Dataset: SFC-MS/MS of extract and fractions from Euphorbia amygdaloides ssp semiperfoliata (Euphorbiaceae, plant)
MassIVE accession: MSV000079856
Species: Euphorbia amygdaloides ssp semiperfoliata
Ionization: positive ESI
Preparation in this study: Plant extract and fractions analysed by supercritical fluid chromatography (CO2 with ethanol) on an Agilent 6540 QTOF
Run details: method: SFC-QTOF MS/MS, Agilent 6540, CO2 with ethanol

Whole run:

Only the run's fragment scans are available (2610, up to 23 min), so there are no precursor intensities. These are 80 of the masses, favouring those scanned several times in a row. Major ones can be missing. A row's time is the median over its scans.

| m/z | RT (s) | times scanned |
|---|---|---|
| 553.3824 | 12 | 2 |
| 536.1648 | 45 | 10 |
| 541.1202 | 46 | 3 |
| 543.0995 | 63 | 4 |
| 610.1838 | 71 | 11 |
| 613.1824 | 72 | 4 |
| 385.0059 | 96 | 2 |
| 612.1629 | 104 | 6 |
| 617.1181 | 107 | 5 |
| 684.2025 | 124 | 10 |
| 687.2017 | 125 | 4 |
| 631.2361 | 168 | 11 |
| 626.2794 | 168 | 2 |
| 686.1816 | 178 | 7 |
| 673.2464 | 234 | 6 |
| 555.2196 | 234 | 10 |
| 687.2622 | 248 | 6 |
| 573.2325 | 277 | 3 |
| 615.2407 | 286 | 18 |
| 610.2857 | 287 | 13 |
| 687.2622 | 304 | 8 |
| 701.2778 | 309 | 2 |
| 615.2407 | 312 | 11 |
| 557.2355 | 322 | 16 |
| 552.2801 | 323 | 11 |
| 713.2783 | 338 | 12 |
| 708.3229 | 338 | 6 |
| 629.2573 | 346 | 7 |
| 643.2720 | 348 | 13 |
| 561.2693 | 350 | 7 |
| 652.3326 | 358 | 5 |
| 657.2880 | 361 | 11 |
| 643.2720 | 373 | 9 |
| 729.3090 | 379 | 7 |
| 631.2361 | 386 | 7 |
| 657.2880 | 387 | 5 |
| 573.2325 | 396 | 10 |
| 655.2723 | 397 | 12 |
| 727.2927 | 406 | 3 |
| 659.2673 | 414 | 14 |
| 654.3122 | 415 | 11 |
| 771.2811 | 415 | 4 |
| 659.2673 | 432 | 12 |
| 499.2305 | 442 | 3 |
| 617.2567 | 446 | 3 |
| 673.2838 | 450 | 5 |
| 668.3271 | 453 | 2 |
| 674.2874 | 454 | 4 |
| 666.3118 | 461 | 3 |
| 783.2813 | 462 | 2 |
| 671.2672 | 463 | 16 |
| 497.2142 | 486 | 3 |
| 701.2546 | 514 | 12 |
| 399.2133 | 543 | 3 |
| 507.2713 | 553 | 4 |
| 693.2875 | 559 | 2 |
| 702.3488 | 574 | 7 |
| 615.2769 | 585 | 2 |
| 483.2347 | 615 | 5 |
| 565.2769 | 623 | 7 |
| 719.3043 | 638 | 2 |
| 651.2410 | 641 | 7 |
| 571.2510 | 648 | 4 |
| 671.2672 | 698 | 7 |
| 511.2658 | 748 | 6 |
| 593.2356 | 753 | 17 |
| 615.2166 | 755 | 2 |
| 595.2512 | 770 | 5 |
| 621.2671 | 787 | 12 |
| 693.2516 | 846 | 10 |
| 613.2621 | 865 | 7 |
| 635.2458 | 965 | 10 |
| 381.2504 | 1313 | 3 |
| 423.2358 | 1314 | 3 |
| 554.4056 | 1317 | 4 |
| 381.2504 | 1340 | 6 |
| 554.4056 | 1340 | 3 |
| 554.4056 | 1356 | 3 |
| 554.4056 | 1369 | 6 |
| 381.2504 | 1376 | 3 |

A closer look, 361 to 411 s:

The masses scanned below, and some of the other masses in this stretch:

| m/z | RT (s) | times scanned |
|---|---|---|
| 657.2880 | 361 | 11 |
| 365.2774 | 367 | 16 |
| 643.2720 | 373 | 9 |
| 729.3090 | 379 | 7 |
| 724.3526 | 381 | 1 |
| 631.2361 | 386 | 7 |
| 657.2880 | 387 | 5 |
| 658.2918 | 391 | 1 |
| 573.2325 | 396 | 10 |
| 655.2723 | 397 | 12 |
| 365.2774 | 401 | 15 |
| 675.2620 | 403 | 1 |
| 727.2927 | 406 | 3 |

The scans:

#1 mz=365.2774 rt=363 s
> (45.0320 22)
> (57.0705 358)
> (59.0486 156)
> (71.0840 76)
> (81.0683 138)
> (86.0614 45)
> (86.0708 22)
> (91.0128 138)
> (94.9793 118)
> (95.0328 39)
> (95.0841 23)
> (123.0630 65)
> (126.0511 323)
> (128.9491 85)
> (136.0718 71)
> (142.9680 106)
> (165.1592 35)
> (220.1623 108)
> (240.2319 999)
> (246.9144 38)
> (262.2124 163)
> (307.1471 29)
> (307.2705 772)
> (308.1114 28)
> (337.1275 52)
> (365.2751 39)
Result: Likely Lauramidopropyl betaine, CCCCCCCCCCCC(=O)NCCC[N+](C)(C)CC(=O)[O-] or a close isomer (C19H38N2O3, [M+Na]+). Class: Carboxylic acids and derivatives.
Fragment ions:
m/z 365.2751 precursor
m/z 307.2705 C17H36N2NaO+ loss of C2H2O2
m/z 262.2124 C15H29NNaO+
m/z 240.2319 C15H30NO+
m/z 136.0718 C6H11NNaO+
m/z 126.0511 C4H9NNaO2+
m/z 86.0614 C4H8NO+
m/z 71.0840 C5H11+
m/z 59.0486 C3H7O+
m/z 57.0705 C4H9+

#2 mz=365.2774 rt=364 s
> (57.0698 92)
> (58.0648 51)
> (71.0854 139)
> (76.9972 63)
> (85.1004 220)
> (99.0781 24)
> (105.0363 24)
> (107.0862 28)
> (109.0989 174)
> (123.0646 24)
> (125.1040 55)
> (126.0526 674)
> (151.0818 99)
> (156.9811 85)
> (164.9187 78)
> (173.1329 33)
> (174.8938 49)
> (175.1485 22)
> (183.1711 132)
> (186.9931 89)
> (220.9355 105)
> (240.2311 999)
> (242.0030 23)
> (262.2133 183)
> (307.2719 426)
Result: Likely Lauramidopropyl betaine, CCCCCCCCCCCC(=O)NCCC[N+](C)(C)CC(=O)[O-] or a close isomer (C19H38N2O3, [M+Na]+). Class: Carboxylic acids and derivatives.
Fragment ions:
m/z 262.2133 C15H29NNaO+
m/z 240.2311 C15H30NO+
m/z 126.0526 C4H9NNaO2+
m/z 125.1040 C5H14N2Na+
m/z 85.1004 C6H13+
m/z 71.0854 C5H11+
m/z 58.0648 C3H8N+
m/z 57.0698 C4H9+

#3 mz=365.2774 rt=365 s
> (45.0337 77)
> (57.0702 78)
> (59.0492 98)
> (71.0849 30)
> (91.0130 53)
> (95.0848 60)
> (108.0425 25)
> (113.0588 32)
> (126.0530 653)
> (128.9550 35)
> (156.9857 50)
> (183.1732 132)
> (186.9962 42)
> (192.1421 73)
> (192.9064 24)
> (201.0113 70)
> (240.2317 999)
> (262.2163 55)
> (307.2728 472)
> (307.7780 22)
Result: Likely Lauramidopropyl betaine, CCCCCCCCCCCC(=O)NCCC[N+](C)(C)CC(=O)[O-] or a close isomer (C19H38N2O3, [M+Na]+). Class: Carboxylic acids and derivatives.
Fragment ions:
m/z 240.2317 C15H30NO+
m/z 183.1732 C12H23O+
m/z 126.0530 C4H9NNaO2+
m/z 95.0848 C7H11+
m/z 59.0492 C3H7O+
m/z 57.0702 C4H9+
m/z 45.0337 C2H5O+

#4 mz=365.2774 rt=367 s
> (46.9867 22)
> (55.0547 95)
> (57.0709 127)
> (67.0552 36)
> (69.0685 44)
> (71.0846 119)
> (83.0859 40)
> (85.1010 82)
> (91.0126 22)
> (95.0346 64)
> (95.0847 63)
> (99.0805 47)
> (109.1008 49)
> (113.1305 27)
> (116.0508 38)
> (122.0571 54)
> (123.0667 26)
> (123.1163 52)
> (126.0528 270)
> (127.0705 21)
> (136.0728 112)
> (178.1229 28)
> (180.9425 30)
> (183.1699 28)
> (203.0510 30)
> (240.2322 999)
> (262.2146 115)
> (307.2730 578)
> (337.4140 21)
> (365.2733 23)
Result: Likely Lauramidopropyl betaine, CCCCCCCCCCCC(=O)NCCC[N+](C)(C)CC(=O)[O-] or a close isomer (C19H38N2O3, [M+Na]+). Class: Carboxylic acids and derivatives.
Fragment ions:
m/z 365.2733 precursor
m/z 240.2322 C15H30NO+
m/z 136.0728 C6H11NNaO+
m/z 126.0528 C4H9NNaO2+
m/z 123.1163 C9H15+
m/z 122.0571 C5H9NNaO+
m/z 109.1008 C8H13+
m/z 99.0805 C6H11O+
m/z 95.0847 C7H11+
m/z 85.1010 C6H13+
m/z 83.0859 C6H11+
m/z 71.0846 C5H11+
m/z 69.0685 C5H9+
m/z 57.0709 C4H9+
m/z 55.0547 C4H7+

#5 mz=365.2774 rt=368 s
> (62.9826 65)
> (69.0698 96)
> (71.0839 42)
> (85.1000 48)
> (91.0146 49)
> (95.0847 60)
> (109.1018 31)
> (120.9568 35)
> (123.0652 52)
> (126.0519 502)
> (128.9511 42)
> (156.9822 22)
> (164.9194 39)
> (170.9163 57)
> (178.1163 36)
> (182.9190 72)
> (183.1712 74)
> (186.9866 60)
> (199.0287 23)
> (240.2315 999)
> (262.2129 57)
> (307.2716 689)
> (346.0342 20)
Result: Likely Lauramidopropyl betaine, CCCCCCCCCCCC(=O)NCCC[N+](C)(C)CC(=O)[O-] or a close isomer (C19H38N2O3, [M+Na]+). Class: Carboxylic acids and derivatives.
Fragment ions:
m/z 262.2129 C15H29NNaO+
m/z 240.2315 C15H30NO+
m/z 126.0519 C4H9NNaO2+
m/z 85.1000 C6H13+
m/z 69.0698 C5H9+
m/z 62.9826 C2NaO+

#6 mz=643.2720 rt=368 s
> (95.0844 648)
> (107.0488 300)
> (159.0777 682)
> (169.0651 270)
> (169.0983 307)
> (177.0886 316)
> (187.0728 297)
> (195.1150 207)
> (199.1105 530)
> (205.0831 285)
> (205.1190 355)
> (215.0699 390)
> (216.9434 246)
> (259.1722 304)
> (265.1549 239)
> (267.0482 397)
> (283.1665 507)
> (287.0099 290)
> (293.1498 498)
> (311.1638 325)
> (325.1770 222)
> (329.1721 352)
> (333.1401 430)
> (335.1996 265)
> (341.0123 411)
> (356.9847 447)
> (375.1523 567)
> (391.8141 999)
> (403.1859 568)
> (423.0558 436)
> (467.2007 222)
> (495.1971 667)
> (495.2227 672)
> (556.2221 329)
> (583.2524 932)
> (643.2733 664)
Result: Best ion formula, uncertain: C32H44NaO12+.
Fragment ions:
m/z 643.2733 precursor
m/z 583.2524 C30H40NaO10+ loss of C2H4O2
m/z 495.1971 C26H32NaO8+
m/z 467.2007 C25H32NaO7+
m/z 403.1859 C24H28NaO4+
m/z 375.1523 C13H27O12+
m/z 333.1401 C11H25O11+
m/z 293.1498 C18H22NaO2+
m/z 265.1549 C17H22NaO+
m/z 205.1190 C11H18NaO2+
m/z 205.0831 C10H14NaO3+
m/z 187.0728 C10H12NaO2+
m/z 177.0886 C9H14NaO2+
m/z 169.0651 C12H9O+
m/z 159.0777 C9H12NaO+
m/z 107.0488 C7H7O+

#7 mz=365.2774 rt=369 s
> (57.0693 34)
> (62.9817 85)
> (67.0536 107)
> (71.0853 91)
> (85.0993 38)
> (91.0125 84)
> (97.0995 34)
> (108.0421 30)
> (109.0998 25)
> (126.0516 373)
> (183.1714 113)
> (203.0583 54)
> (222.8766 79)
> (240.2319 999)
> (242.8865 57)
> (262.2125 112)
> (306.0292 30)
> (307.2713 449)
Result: Likely Lauramidopropyl betaine, CCCCCCCCCCCC(=O)NCCC[N+](C)(C)CC(=O)[O-] or a close isomer (C19H38N2O3, [M+Na]+). Class: Carboxylic acids and derivatives.
Fragment ions:
m/z 262.2125 C15H29NNaO+
m/z 240.2319 C15H30NO+
m/z 126.0516 C4H9NNaO2+
m/z 71.0853 C5H11+
m/z 67.0536 C5H7+

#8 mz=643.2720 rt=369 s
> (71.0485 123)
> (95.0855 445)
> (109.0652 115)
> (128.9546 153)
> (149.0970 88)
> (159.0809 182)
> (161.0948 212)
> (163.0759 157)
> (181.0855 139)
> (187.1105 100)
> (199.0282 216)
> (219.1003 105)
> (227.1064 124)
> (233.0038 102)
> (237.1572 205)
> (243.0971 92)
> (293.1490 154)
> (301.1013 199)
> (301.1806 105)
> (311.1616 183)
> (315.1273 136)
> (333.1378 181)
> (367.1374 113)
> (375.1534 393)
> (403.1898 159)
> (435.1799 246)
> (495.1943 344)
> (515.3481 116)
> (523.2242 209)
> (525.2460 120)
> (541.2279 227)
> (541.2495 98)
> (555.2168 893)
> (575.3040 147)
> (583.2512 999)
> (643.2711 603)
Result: Best ion formula, uncertain: C32H44NaO12+. This scan alone may not settle the call.
Fragment ions:
m/z 643.2711 precursor
m/z 583.2512 C30H40NaO10+ loss of C2H4O2
m/z 555.2168 C28H36NaO10+ loss of C4H8O2
m/z 495.1943 C26H32NaO8+
m/z 403.1898 C24H28NaO4+
m/z 333.1378 C11H25O11+
m/z 315.1273 C11H23O10+
m/z 301.1806 C19H25O3+
m/z 293.1490 C18H22NaO2+
m/z 243.0971 C13H16NaO3+
m/z 233.0038 C9H6NaO6+
m/z 181.0855 C10H13O3+
m/z 163.0759 C10H11O2+
m/z 159.0809 C11H11O+
m/z 149.0970 C10H13O+
m/z 109.0652 C7H9O+
m/z 95.0855 C7H11+
m/z 71.0485 C4H7O+

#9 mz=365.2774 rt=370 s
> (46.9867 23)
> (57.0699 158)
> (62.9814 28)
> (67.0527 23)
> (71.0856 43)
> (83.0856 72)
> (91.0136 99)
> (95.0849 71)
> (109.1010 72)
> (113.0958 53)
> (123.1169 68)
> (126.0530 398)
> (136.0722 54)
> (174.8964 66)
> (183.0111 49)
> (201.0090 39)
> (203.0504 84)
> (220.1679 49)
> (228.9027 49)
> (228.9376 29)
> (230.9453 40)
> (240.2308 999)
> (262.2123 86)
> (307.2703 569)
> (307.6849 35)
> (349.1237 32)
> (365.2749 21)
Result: Likely Lauramidopropyl betaine, CCCCCCCCCCCC(=O)NCCC[N+](C)(C)CC(=O)[O-] or a close isomer (C19H38N2O3, [M+Na]+). Class: Carboxylic acids and derivatives.
Fragment ions:
m/z 365.2749 precursor
m/z 307.2703 C17H36N2NaO+ loss of C2H2O2
m/z 262.2123 C15H29NNaO+
m/z 240.2308 C15H30NO+
m/z 220.1679 C12H23NNaO+
m/z 136.0722 C6H11NNaO+
m/z 126.0530 C4H9NNaO2+
m/z 123.1169 C9H15+
m/z 113.0958 C7H13O+
m/z 109.1010 C8H13+
m/z 95.0849 C7H11+
m/z 83.0856 C6H11+
m/z 71.0856 C5H11+
m/z 57.0699 C4H9+

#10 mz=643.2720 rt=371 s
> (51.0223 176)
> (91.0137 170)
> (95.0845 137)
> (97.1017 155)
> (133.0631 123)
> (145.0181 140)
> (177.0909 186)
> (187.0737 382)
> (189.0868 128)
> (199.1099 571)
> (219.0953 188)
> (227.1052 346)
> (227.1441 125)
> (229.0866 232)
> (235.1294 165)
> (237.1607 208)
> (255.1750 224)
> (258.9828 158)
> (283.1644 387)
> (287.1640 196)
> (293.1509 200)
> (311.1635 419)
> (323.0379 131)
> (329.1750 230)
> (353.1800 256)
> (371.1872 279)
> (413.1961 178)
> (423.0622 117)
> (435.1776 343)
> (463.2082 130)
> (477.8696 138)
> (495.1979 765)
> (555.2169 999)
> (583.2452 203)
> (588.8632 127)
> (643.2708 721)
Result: Best ion formula, uncertain: C32H44NaO12+. This scan alone may not settle the call.
Fragment ions:
m/z 643.2708 precursor
m/z 555.2169 C28H36NaO10+ loss of C4H8O2
m/z 495.1979 C26H32NaO8+
m/z 463.2082 C26H32NaO6+
m/z 435.1776 C24H28NaO6+
m/z 371.1872 C22H27O5+
m/z 353.1800 C15H29O9+
m/z 283.1644 C17H24NaO2+
m/z 255.1750 C18H23O+
m/z 235.1294 C12H20NaO3+
m/z 229.0866 C14H13O3+
m/z 227.1441 C16H19O+
m/z 189.0868 C10H14NaO2+
m/z 177.0909 C11H13O2+
m/z 133.0631 C7H10NaO+
m/z 97.1017 C7H13+
m/z 51.0223 C4H3+

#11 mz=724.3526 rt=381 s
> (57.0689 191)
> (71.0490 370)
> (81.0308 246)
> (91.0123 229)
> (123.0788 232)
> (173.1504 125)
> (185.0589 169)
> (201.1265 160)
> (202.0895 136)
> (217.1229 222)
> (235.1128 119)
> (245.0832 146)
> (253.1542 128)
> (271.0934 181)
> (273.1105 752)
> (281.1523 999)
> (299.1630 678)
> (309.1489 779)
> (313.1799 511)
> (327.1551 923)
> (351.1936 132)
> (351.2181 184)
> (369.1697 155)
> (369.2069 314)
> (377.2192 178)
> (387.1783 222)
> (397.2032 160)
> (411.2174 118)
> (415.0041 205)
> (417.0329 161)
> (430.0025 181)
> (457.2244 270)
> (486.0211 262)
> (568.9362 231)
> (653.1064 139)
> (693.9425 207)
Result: Best ion formula, uncertain: C36H54NO14+.
Fragment ions:
m/z 417.0329 C15H13O14+
m/z 411.2174 C25H31O5+
m/z 387.1783 C22H27O6+
m/z 377.2192 C18H33O8+
m/z 369.2069 C23H29O4+
m/z 369.1697 C22H25O5+
m/z 351.2181 C20H31O5+
m/z 351.1936 C23H27O3+
m/z 313.1799 C20H25O3+
m/z 309.1489 C20H21O3+
m/z 299.1630 C19H23O3+
m/z 281.1523 C19H21O2+
m/z 273.1105 C16H17O4+
m/z 235.1128 C17H15O+
m/z 217.1229 C14H17O2+
m/z 201.1265 C14H17O+
m/z 185.0589 C12H9O2+
m/z 71.0490 C4H7O+
m/z 57.0689 C4H9+

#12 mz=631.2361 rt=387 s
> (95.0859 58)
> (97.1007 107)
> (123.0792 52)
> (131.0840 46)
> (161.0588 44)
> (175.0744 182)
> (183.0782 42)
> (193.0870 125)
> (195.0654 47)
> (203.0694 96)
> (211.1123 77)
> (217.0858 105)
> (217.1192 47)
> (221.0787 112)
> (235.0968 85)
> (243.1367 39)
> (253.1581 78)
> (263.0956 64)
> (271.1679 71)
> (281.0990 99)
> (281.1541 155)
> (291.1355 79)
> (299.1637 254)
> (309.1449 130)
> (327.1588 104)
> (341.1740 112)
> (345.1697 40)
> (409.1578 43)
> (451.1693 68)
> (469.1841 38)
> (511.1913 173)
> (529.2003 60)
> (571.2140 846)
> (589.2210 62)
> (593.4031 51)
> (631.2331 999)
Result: C30H40NaO13+; most likely C30H40O13 as [M+Na]+. No structure assigned.
Fragment ions:
m/z 631.2331 precursor
m/z 589.2210 C28H38NaO12+ loss of C2H2O
m/z 571.2140 C28H36NaO11+ loss of C2H4O2
m/z 529.2003 C26H34NaO10+
m/z 469.1841 C24H30NaO8+
m/z 451.1693 C24H28NaO7+
m/z 309.1449 C18H22NaO3+
m/z 281.1541 C19H21O2+
m/z 281.0990 C12H18NaO6+
m/z 235.0968 C13H15O4+
m/z 217.1192 C12H18NaO2+
m/z 217.0858 C13H13O3+
m/z 211.1123 C15H15O+
m/z 195.0654 C10H11O4+
m/z 193.0870 C11H13O3+
m/z 183.0782 C11H12NaO+
m/z 97.1007 C7H13+
m/z 95.0859 C7H11+

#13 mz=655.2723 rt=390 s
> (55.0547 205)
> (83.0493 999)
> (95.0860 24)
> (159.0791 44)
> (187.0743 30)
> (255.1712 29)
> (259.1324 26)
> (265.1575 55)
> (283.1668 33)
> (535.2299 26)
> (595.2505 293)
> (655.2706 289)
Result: C33H44NaO12+; most likely C33H44O12 as [M+Na]+. No structure assigned. Class: Prenol lipids.
Fragment ions:
m/z 655.2706 precursor
m/z 595.2505 C31H40NaO10+ loss of C2H4O2
m/z 83.0493 C5H7O+
m/z 55.0547 C4H7+

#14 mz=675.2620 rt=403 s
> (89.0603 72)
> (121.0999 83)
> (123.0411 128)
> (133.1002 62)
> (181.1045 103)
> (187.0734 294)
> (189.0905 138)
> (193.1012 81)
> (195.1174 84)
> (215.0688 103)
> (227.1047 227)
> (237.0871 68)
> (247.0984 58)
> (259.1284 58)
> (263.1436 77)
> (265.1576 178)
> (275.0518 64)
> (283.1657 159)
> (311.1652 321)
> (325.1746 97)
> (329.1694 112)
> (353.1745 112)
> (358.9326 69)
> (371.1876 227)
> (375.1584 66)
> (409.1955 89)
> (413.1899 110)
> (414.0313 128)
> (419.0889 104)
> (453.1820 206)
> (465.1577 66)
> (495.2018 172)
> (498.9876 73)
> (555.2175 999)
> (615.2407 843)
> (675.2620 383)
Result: Best ion formula, uncertain: C32H44NaO14+.
Fragment ions:
m/z 675.2620 precursor
m/z 615.2407 C30H40NaO12+ loss of C2H4O2
m/z 495.2018 C26H32NaO8+
m/z 413.1899 C22H30NaO6+
m/z 409.1955 C23H30NaO5+
m/z 375.1584 C22H24NaO4+
m/z 329.1694 C18H26NaO4+
m/z 325.1746 C19H26NaO3+
m/z 311.1652 C20H23O3+
m/z 283.1657 C17H24NaO2+
m/z 263.1436 C19H19O+
m/z 259.1284 C14H20NaO3+
m/z 247.0984 C14H15O4+
m/z 237.0871 C14H14NaO2+
m/z 195.1174 C15H15+
m/z 193.1012 C15H13+
m/z 189.0905 C12H13O2+
m/z 187.0734 C10H12NaO2+
m/z 123.0411 C5H8NaO2+
m/z 89.0603 C4H9O2+

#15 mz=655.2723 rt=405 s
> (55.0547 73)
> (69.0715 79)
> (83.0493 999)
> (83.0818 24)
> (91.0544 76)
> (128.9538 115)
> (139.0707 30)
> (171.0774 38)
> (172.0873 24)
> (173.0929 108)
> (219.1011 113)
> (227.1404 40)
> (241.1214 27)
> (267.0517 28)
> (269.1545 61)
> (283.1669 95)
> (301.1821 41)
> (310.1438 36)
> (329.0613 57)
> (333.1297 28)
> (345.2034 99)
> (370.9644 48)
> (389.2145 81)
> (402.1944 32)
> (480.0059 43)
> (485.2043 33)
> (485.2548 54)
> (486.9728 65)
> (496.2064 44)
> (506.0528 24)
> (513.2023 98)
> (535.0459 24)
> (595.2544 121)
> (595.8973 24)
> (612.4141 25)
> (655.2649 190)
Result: C33H44NaO12+; most likely C33H44O12 as [M+Na]+. No structure assigned. This scan alone may not settle the call.
Fragment ions:
m/z 655.2649 precursor
m/z 301.1821 C19H25O3+
m/z 269.1545 C18H21O2+
m/z 227.1404 C14H20NaO+
m/z 173.0929 C10H14NaO+
m/z 91.0544 C7H7+
m/z 83.0493 C5H7O+
m/z 55.0547 C4H7+

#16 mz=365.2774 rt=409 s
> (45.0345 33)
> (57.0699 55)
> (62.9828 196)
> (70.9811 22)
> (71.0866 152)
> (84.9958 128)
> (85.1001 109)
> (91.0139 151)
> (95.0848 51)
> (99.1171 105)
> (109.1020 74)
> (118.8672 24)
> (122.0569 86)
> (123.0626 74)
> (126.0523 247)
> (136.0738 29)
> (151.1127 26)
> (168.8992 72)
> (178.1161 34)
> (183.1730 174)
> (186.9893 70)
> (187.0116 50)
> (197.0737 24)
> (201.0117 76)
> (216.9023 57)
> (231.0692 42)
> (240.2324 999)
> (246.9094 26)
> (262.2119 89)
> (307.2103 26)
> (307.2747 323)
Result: Likely Lauramidopropyl betaine, CCCCCCCCCCCC(=O)NCCC[N+](C)(C)CC(=O)[O-] or a close isomer (C19H38N2O3, [M+Na]+).
Fragment ions:
m/z 262.2119 C15H29NNaO+
m/z 240.2324 C15H30NO+
m/z 183.1730 C12H23O+
m/z 126.0523 C4H9NNaO2+
m/z 122.0569 C5H9NNaO+
m/z 109.1020 C8H13+
m/z 99.1171 C7H15+
m/z 95.0848 C7H11+
m/z 85.1001 C6H13+
m/z 71.0866 C5H11+
m/z 62.9828 C2NaO+
m/z 57.0699 C4H9+

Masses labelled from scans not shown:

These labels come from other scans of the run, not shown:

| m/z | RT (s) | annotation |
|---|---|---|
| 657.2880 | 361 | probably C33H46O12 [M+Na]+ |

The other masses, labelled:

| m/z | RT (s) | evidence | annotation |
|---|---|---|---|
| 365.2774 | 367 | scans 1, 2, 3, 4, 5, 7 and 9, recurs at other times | likely Lauramidopropyl betaine or an isomer, C19H38N2O3 [M+Na]+, usually a lab contaminant (perhaps background, or a peak's tail) |
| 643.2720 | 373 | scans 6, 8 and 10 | tentatively C32H44NaO12+ |
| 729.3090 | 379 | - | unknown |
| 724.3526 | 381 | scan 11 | tentatively C36H54NO14+ |
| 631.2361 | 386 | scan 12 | probably C30H40O13 [M+Na]+ |
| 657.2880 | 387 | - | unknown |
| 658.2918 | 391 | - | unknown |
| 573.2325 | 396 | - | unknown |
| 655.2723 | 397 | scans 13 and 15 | probably C33H44O12 [M+Na]+ |
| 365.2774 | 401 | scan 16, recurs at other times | likely Lauramidopropyl betaine or an isomer, C19H38N2O3 [M+Na]+, usually a lab contaminant (perhaps background, or a peak's tail) |
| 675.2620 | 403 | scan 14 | tentatively C32H44NaO14+ |
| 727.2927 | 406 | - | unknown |